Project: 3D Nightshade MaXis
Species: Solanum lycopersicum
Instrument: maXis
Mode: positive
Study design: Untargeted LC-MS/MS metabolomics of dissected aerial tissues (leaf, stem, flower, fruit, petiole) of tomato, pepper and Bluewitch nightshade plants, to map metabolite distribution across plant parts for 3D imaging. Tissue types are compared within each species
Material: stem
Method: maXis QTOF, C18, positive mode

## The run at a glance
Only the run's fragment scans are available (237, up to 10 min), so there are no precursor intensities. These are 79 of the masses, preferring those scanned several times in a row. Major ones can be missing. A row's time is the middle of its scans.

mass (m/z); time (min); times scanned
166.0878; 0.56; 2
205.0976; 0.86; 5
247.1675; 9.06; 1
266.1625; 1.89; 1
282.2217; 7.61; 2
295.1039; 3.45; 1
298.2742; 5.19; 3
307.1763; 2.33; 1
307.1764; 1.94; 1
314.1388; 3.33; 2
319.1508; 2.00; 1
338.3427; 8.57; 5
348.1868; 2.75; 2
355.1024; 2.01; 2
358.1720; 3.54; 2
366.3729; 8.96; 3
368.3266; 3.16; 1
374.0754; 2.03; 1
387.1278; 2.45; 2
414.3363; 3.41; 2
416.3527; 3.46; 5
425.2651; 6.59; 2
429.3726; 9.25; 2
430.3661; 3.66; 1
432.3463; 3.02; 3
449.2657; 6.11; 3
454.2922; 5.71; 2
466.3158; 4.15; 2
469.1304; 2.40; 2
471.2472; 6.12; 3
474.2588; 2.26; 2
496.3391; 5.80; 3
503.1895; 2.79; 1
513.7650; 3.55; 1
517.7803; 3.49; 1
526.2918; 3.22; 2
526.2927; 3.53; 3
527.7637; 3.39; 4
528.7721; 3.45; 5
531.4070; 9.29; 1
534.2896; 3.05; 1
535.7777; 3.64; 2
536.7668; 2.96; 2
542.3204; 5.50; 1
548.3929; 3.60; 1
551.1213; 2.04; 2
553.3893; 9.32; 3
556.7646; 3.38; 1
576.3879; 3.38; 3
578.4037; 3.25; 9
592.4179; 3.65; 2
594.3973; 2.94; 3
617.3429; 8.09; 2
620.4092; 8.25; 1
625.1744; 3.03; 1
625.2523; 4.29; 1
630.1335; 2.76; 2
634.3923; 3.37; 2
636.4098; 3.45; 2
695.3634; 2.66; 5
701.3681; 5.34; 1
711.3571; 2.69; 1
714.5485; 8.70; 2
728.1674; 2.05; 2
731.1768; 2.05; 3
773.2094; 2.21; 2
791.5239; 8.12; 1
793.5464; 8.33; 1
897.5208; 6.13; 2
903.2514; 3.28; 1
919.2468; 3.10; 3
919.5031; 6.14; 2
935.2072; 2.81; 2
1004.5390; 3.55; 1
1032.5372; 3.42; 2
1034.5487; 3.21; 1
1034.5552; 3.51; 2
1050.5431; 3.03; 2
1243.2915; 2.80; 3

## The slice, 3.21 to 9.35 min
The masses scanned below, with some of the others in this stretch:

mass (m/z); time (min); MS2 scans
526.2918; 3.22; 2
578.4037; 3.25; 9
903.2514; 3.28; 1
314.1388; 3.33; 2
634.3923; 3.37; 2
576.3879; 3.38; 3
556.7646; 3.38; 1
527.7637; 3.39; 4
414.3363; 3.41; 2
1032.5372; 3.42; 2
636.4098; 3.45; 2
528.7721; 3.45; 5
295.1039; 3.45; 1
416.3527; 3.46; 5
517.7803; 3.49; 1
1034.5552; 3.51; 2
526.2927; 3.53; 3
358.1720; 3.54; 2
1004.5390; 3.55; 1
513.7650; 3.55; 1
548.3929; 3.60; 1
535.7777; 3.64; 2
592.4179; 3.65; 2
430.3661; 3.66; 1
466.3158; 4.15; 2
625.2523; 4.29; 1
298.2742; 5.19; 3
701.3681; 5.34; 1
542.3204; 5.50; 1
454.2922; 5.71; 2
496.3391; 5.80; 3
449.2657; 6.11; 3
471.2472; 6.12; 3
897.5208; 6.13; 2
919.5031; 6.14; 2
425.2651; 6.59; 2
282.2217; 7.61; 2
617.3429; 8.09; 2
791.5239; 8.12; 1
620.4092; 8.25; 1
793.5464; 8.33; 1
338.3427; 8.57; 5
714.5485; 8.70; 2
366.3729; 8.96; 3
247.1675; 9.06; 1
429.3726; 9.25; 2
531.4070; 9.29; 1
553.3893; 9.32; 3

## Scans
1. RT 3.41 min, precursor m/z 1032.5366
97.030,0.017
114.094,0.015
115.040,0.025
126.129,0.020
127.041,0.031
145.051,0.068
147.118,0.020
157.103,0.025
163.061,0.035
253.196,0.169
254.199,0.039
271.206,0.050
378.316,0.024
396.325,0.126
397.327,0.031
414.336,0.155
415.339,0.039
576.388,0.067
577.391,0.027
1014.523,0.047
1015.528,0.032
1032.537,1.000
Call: Likely Dehydrotomatine, CC1CCC2(NC1)OC1CC3C4CC=C5CC(OC6OC(CO)C(OC7OC(CO)C(O)C(OC8OCC(O)C(O)C8O)C7OC7OC(CO)C(O)C(O)C7O)C(O)C6O)CCC5(C)C4CCC3(C)C1C2C or a close isomer (C50H81NO21, [M+H]+). Class: Steroids and steroid derivatives.
Assigned peaks:
  1032.537 C50H82NO21+ precursor
  378.316 C27H40N+
  271.206 C19H27O+
  253.196 C19H25+
  163.061 C6H11O5+
  157.103 C12H13+
  147.118 C11H15+
  145.051 C6H9O4+
  127.041 C6H7O3+
  126.129 C8H16N+
  115.040 C5H7O3+
  97.030 C5H5O2+
Chance of each structure for C50H81NO21 [M+H]+:
  Dehydrotomatine, CC1CCC2(NC1)OC1CC3C4CC=C5CC(OC6OC(CO)C(OC7OC(CO)C(O)C(OC8OCC(O)C(O)C8O)C7OC7OC(CO)C(O)C(O)C7O)C(O)C6O)CCC5(C)C4CCC3(C)C1C2C, p=44%
  something else, p=56%

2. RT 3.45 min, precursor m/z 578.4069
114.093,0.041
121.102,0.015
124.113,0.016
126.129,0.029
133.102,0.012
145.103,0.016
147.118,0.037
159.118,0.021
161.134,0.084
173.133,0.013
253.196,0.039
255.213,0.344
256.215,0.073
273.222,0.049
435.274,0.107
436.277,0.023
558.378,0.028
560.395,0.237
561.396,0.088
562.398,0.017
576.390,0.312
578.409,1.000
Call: [M+H]+ of C33H55NO7; a weak lead is CC1CCC2(NC1)OC1CC3C4CCC5CC(OC6OC(CO)C(O)C(O)C6O)CCC5(C)C4CCC3(C)C1C2C or something close to it. Class: Steroids and steroid derivatives.
Assigned peaks:
  578.409 C33H56NO7+ precursor
  560.395 C33H54NO6+ (loss of H2O)
  435.274 C25H39O6+
  273.222 C19H29O+
  255.213 C19H27+
  253.196 C19H25+
  161.134 C12H17+
  159.118 C12H15+
  147.118 C11H15+
  145.103 C11H13+
  126.129 C8H16N+
  124.113 C8H14N+
  121.102 C9H13+
  114.093 C6H12NO+

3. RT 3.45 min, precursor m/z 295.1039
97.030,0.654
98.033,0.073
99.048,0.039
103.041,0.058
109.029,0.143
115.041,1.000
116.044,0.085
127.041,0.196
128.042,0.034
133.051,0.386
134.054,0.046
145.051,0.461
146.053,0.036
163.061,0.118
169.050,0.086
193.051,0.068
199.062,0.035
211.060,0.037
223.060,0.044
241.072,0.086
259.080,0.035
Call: Likely formula C11H18O9 ([M+H]+, ion C11H19O9+).
Assigned peaks:
  241.072 C11H13O6+ (loss of 3 H2O)
  193.051 C10H9O4+
  169.050 C8H9O4+
  163.061 C6H11O5+
  145.051 C6H9O4+
  133.051 C5H9O4+
  127.041 C6H7O3+
  115.041 C5H7O3+
  109.029 C6H5O2+
  103.041 C4H7O3+
  97.030 C5H5O2+
Chance of each structure for C11H20O10 [M+H-H2O]+:
  Vicianose, OC1COC(OCC2OC(O)C(O)C(O)C2O)C(O)C1O, p=12%
  something else, p=88%

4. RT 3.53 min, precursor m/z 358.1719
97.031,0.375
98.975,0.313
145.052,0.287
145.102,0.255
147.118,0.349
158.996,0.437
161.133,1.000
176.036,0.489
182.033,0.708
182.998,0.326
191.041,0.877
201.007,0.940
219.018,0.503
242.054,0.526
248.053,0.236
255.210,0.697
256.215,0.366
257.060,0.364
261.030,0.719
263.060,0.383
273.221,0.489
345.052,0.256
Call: Fragments with one fitting formula: 147.118 C11H15+, 145.102 C11H13+.

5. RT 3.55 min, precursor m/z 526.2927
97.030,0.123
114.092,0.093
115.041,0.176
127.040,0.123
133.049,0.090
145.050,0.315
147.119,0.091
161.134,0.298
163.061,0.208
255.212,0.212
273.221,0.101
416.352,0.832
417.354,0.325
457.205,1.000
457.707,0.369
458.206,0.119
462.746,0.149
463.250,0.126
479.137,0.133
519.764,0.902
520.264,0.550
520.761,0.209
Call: Fragments with one fitting formula: 161.134 C12H17+, 147.119 C11H15+, 97.030 C5H5O2+.

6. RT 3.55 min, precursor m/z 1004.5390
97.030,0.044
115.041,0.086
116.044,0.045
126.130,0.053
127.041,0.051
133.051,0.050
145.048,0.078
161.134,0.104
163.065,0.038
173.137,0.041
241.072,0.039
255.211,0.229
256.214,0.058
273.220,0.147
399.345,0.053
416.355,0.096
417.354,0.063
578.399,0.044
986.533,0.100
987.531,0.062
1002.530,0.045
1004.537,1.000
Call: Losses from the precursor: H2O to 986.533. Fragments with one fitting formula: 161.134 C12H17+, 126.130 C8H16N+.

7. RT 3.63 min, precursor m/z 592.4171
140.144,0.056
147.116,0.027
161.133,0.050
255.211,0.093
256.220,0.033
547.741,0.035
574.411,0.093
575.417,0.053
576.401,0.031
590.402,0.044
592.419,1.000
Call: Likely formula C34H57NO7 ([M+H]+, ion C34H58NO7+).
Assigned peaks:
  592.419 C34H58NO7+ precursor
  574.411 C34H56NO6+ (loss of H2O)
  255.211 C19H27+
  161.133 C12H17+
  140.144 C9H18N+
Chance of each structure for C34H57NO7 [M+H]+:
  CC1CCC2(OC3CC4C5CCC6CC(OC7OC(CO)C(O)C(O)C7O)CCC6(C)C5CCC4(C)C3C2C)N(C)C1 (in silico), p=18%
  something else, p=82%

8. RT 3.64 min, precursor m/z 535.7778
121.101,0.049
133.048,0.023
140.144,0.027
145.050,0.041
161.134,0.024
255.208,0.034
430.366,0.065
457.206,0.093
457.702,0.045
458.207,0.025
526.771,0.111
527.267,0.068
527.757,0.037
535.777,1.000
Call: Fragments with one fitting formula: 161.134 C12H17+, 140.144 C9H18N+, 121.101 C9H13+.

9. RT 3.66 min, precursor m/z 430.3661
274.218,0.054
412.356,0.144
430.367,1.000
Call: The ion is C28H48NO2+. This scan alone may not settle the call.

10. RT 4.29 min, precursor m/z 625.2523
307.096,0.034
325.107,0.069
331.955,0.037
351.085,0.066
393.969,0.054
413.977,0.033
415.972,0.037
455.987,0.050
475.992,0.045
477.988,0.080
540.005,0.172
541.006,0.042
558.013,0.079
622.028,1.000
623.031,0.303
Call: Ion formula probably C36H37N2O8+. Much of the strong signal is not assigned to this ion.

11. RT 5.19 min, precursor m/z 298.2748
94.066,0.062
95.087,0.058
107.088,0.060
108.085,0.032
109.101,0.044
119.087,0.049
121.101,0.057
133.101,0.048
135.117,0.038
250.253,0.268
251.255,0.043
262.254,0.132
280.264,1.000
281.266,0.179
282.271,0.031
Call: Tentatively the lipid SPB 18:2;O2 (C18H35NO2, [M+H]+).
Assigned peaks:
  280.264 C18H34NO+ (loss of H2O)
  262.254 C18H32N+ (loss of 2 H2O)
  250.253 C17H32N+ (loss of CH4O2)
  133.101 C10H13+
  121.101 C9H13+
  119.087 C9H11+
  109.101 C8H13+
  95.087 C7H11+
  94.066 C6H8N+

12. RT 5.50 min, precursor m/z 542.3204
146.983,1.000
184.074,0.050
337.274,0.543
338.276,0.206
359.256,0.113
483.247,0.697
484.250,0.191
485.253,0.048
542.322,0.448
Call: Likely formula C26H50NO7P ([M+Na]+, ion C26H50NNaO7P+). Class: Glycerophospholipids.
Assigned peaks:
  542.322 C26H50NNaO7P+ precursor
  483.247 C23H41NaO7P+ (loss of C3H9N)
  359.256 C21H36NaO3+
  146.983 C2H5NaO4P+

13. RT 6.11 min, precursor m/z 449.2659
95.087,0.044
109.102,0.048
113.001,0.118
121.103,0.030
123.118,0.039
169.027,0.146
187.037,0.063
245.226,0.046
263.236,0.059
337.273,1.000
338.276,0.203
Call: [M+H]+ of C22H41O7P; a weak lead is CCCCCC=CCC=CCCCCCCCC(=O)OCC(O)COP(=O)(O)OC or something close to it.
Assigned peaks:
  337.273 C21H37O3+
  245.226 C18H29+
  187.037 C4H12O6P+
  169.027 C4H10O5P+
  113.001 CH6O4P+
  109.102 C8H13+
  95.087 C7H11+

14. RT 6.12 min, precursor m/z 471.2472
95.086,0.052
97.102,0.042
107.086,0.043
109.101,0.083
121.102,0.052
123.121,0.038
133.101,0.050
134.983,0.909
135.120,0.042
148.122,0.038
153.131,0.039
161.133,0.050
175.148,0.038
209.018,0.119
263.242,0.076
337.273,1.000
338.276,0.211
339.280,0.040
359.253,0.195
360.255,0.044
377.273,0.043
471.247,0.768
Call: Elutes with scan 13, and together they fit one molecule, C22H41O7P, as [M+H]+ there and [M+Na]+ here. [M+Na]+ of C22H41O7P; a weak lead is CCCCCC=CCC=CCCCCCCCC(=O)OCC(O)COP(=O)(O)OC or something close to it.
Assigned peaks:
  471.247 C22H41NaO7P+ precursor
  209.018 C4H11NaO6P+
  161.133 C12H17+
  134.983 CH5NaO4P+
  133.101 C10H13+
  121.102 C9H13+
  109.101 C8H13+
  107.086 C8H11+
  97.102 C7H13+
  95.086 C7H11+
Chance of each structure for C22H41O7P [M+Na]+:
  CCCCCC=CCC=CCCCCCCCC(=O)OCC(O)COP(=O)(O)OC, p=43%
  CCCCCC=CCC=CCCCCCCCC(=O)OC(CO)COP(=O)(O)OC (in silico), p=6%
  something else, p=51%

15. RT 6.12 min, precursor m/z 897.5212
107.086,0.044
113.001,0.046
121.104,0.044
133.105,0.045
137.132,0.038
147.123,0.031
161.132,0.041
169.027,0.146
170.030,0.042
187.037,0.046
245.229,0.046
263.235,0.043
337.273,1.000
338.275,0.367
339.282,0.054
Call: Elutes with scan 13, and together they fit one molecule, C22H41O7P, as [M+H]+ there and [2M+H]+ here. So this ion is probably C44H83O14P2+.
Assigned peaks:
  337.273 C21H37O3+
  245.229 C18H29+
  187.037 C4H12O6P+
  169.027 C4H10O5P+
  113.001 CH6O4P+
  107.086 C8H11+

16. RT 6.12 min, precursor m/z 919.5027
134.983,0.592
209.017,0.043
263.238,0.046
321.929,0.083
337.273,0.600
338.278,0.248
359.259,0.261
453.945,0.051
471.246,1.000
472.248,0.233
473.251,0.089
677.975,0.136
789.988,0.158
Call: Comes out with scan 13, and the two masses fit one molecule, C22H41O7P, as [M+H]+ there and [2M+Na]+ here. So this ion is probably C44H82NaO14P2+.
Assigned peaks:
  134.983 CH5NaO4P+

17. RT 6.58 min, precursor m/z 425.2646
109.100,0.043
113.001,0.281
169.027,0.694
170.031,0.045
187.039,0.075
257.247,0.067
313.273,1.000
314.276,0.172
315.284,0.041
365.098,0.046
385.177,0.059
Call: [M+H]+ of C20H41O7P; a weak lead is CCCCCCCCCCCCCCCC(=O)OCC(O)COP(=O)(O)OC or something close to it.
Assigned peaks:
  313.273 C19H37O3+
  169.027 C4H10O5P+
  113.001 CH6O4P+

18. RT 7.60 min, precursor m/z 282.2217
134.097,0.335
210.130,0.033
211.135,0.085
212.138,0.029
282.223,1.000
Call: Tentatively N-phenyl-4-(2,4,4-trimethylpentan-2-yl)aniline, CC(C)(C)CC(C)(C)c1ccc(Nc2ccccc2)cc1 (C20H27N, [M+H]+). Class: Benzene and substituted derivatives.
Assigned peaks:
  282.223 C20H28N+ precursor
  210.130 C15H16N+ (loss of C5H12)
  134.097 C9H12N+
Chance of each structure for C20H27N [M+H]+:
  N-phenyl-4-(2,4,4-trimethylpentan-2-yl)aniline, CC(C)(C)CC(C)(C)c1ccc(Nc2ccccc2)cc1, p=57%
  DBDPA, CC(C)(C)c1ccc(Nc2ccc(C(C)(C)C)cc2)cc1, p=10%
  4-(2-methylheptan-2-yl)-N-phenylaniline, CCCCCC(C)(C)c1ccc(Nc2ccccc2)cc1, p=6%
  something else, p=27%

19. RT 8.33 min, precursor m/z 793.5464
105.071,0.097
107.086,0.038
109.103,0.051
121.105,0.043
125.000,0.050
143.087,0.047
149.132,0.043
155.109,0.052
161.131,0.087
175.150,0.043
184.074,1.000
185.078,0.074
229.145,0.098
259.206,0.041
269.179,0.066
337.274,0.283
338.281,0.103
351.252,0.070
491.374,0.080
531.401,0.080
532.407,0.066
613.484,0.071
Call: Likely formula C44H74NO8P ([M+NH4]+, ion C44H78N2O8P+).
Assigned peaks:
  259.206 C18H27O+
  229.145 C12H21O4+
  184.074 C5H15NO4P+
  175.150 C13H19+
  155.109 C9H15O2+
  143.087 C11H11+
  105.071 C8H9+

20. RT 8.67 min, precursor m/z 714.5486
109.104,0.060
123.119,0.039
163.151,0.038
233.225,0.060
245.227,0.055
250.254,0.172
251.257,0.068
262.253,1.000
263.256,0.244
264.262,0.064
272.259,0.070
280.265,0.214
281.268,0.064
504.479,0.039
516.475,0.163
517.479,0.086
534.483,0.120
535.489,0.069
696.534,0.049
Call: Tentatively the lipid HexCer 34:2;O3 (C40H75NO9, [M+H]+).
Assigned peaks:
  535.489 C38H63O+
  517.479 C38H61+
  280.265 C18H34NO+
  272.259 C16H34NO2+
  262.253 C18H32N+
  250.254 C17H32N+
  245.227 C18H29+

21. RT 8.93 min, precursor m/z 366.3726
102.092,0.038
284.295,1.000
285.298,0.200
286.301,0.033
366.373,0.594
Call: Likely N-cyclohexyloctadecanamide, CCCCCCCCCCCCCCCCCC(=O)NC1CCCCC1 or a close isomer (C24H47NO, [M+H]+).
Assigned peaks:
  366.373 C24H48NO+ precursor
  284.295 C18H38NO+ (loss of C6H10)

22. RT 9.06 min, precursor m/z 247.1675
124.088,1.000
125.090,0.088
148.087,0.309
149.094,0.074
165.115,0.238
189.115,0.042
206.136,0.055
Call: Ion formula probably C12H19N6+.
Assigned peaks:
  189.115 C10H13N4+ (loss of C2H6N2)
  165.115 C8H13N4+ (loss of C4H6N2)
  148.087 C8H10N3+ (loss of C4H9N3)
  124.088 C6H10N3+

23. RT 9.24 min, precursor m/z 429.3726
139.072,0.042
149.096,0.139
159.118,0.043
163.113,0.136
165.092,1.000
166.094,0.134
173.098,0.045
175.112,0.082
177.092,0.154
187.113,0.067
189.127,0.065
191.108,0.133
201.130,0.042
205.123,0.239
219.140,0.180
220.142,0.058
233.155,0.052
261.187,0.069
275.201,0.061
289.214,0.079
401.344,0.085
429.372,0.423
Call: Likely formula C29H48O2 ([M+H]+, ion C29H49O2+).
Assigned peaks:
  429.372 C29H49O2+ precursor
  401.344 C27H45O2+ (loss of C2H4)
  275.201 C18H27O2+
  261.187 C17H25O2+
  233.155 C15H21O2+
  219.140 C14H19O2+
  205.123 C13H17O2+
  201.130 C14H17O+
  191.108 C12H15O2+
  187.113 C13H15O+
  177.092 C11H13O2+
  175.112 C12H15O+
  173.098 C12H13O+
  165.092 C10H13O2+
  163.113 C11H15O+
  159.118 C12H15+
  149.096 C10H13O+

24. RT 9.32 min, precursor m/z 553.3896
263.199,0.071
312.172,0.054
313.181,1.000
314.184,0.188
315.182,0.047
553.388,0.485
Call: Likely formula C30H58O5S ([M+Na]+, ion C30H58NaO5S+).
Assigned peaks:
  553.388 C30H58NaO5S+ precursor
  313.181 C15H30NaO3S+
  263.199 C15H28NaO2+
Chance of each structure for C30H58O5S [M+Na]+:
  Didodecyl 3,3'-sulphinylbispropionate, CCCCCCCCCCCCOC(=O)CC[S+]([O-])CCC(=O)OCCCCCCCCCCCC, p=37%
  something else, p=63%

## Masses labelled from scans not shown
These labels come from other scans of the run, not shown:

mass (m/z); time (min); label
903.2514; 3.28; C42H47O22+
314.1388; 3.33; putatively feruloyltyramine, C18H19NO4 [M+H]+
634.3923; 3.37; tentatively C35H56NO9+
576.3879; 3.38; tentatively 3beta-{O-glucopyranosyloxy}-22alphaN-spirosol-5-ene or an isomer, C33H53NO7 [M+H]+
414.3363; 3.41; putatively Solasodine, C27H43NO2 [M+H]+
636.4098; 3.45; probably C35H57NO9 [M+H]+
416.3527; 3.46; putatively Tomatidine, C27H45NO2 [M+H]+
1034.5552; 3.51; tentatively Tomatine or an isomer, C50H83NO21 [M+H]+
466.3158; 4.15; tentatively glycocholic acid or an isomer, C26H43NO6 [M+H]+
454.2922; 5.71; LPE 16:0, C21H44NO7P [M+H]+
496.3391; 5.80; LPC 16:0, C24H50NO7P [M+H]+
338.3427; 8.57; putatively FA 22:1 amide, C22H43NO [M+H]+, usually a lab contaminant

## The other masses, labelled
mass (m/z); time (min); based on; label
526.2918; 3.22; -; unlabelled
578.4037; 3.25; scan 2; tentatively CC1CCC2(NC1)OC1CC3C4CCC5CC(OC6OC(CO)C(O)C(O)C6O)CCC5(C)C4CCC3(C)C1C2C or an isomer, C33H55NO7 [M+H]+
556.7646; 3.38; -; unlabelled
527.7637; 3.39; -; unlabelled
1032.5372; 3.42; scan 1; likely Dehydrotomatine or an isomer, C50H81NO21 [M+H]+
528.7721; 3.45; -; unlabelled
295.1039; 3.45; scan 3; probably C11H18O9 [M+H]+
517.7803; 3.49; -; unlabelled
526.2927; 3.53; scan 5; unlabelled
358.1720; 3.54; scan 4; unlabelled
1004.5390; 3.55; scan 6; unlabelled
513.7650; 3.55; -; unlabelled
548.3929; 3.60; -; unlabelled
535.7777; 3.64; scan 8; unlabelled
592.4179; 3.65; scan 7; probably C34H57NO7 [M+H]+
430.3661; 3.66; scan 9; probably C28H48NO2+
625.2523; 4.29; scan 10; tentatively C36H37N2O8+ (the spectrum may be mixed)
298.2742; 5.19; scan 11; tentatively SPB 18:2;O2, C18H35NO2 [M+H]+
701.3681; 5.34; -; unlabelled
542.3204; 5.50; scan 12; probably C26H50NO7P [M+Na]+
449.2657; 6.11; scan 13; tentatively CCCCCC=CCC=CCCCCCCCC(=O)OCC(O)COP(=O)(O)OC or an isomer, C22H41O7P [M+H]+
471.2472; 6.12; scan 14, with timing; probably [M+Na]+ of the molecule that gives 449.2657 (tentatively CCCCCC=CCC=CCCCCCCCC(=O)OCC(O)COP(=O)(O)OC or an isomer)
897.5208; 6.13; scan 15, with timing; probably [2M+H]+ of the molecule that gives 449.2657 (tentatively CCCCCC=CCC=CCCCCCCCC(=O)OCC(O)COP(=O)(O)OC or an isomer)
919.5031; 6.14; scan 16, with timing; probably [2M+Na]+ of the molecule that gives 449.2657 (tentatively CCCCCC=CCC=CCCCCCCCC(=O)OCC(O)COP(=O)(O)OC or an isomer)
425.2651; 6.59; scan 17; tentatively CCCCCCCCCCCCCCCC(=O)OCC(O)COP(=O)(O)OC or an isomer, C20H41O7P [M+H]+
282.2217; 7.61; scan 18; tentatively N-phenyl-4-(2,4,4-trimethylpentan-2-yl)aniline, C20H27N [M+H]+, usually a lab contaminant
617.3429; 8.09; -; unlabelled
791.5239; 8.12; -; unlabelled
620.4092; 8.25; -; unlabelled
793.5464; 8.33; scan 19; probably C44H74NO8P [M+NH4]+
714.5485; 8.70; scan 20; tentatively HexCer 34:2;O3, C40H75NO9 [M+H]+
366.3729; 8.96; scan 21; likely N-cyclohexyloctadecanamide or an isomer, C24H47NO [M+H]+, usually a lab contaminant
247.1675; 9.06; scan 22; tentatively C12H19N6+
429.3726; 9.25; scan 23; probably C29H48O2 [M+H]+
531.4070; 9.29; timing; probably [M+H]+ of the molecule that gives 553.3893 (C30H58O5S)
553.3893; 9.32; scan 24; probably C30H58O5S [M+Na]+

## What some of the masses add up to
- At 6.11 min, 4 masses probably come from one molecule, tentatively CCCCCC=CCC=CCCCCCCCC(=O)OCC(O)COP(=O)(O)OC or an isomer (C22H41O7P): 449.2657 [M+H]+, 471.2472 [M+Na]+, 897.5208 [2M+H]+ and 919.5031 [2M+Na]+.
- At 9.32 min, 2 masses probably come from one molecule, C30H58O5S: 553.3893 [M+Na]+ and 531.4070 [M+H]+.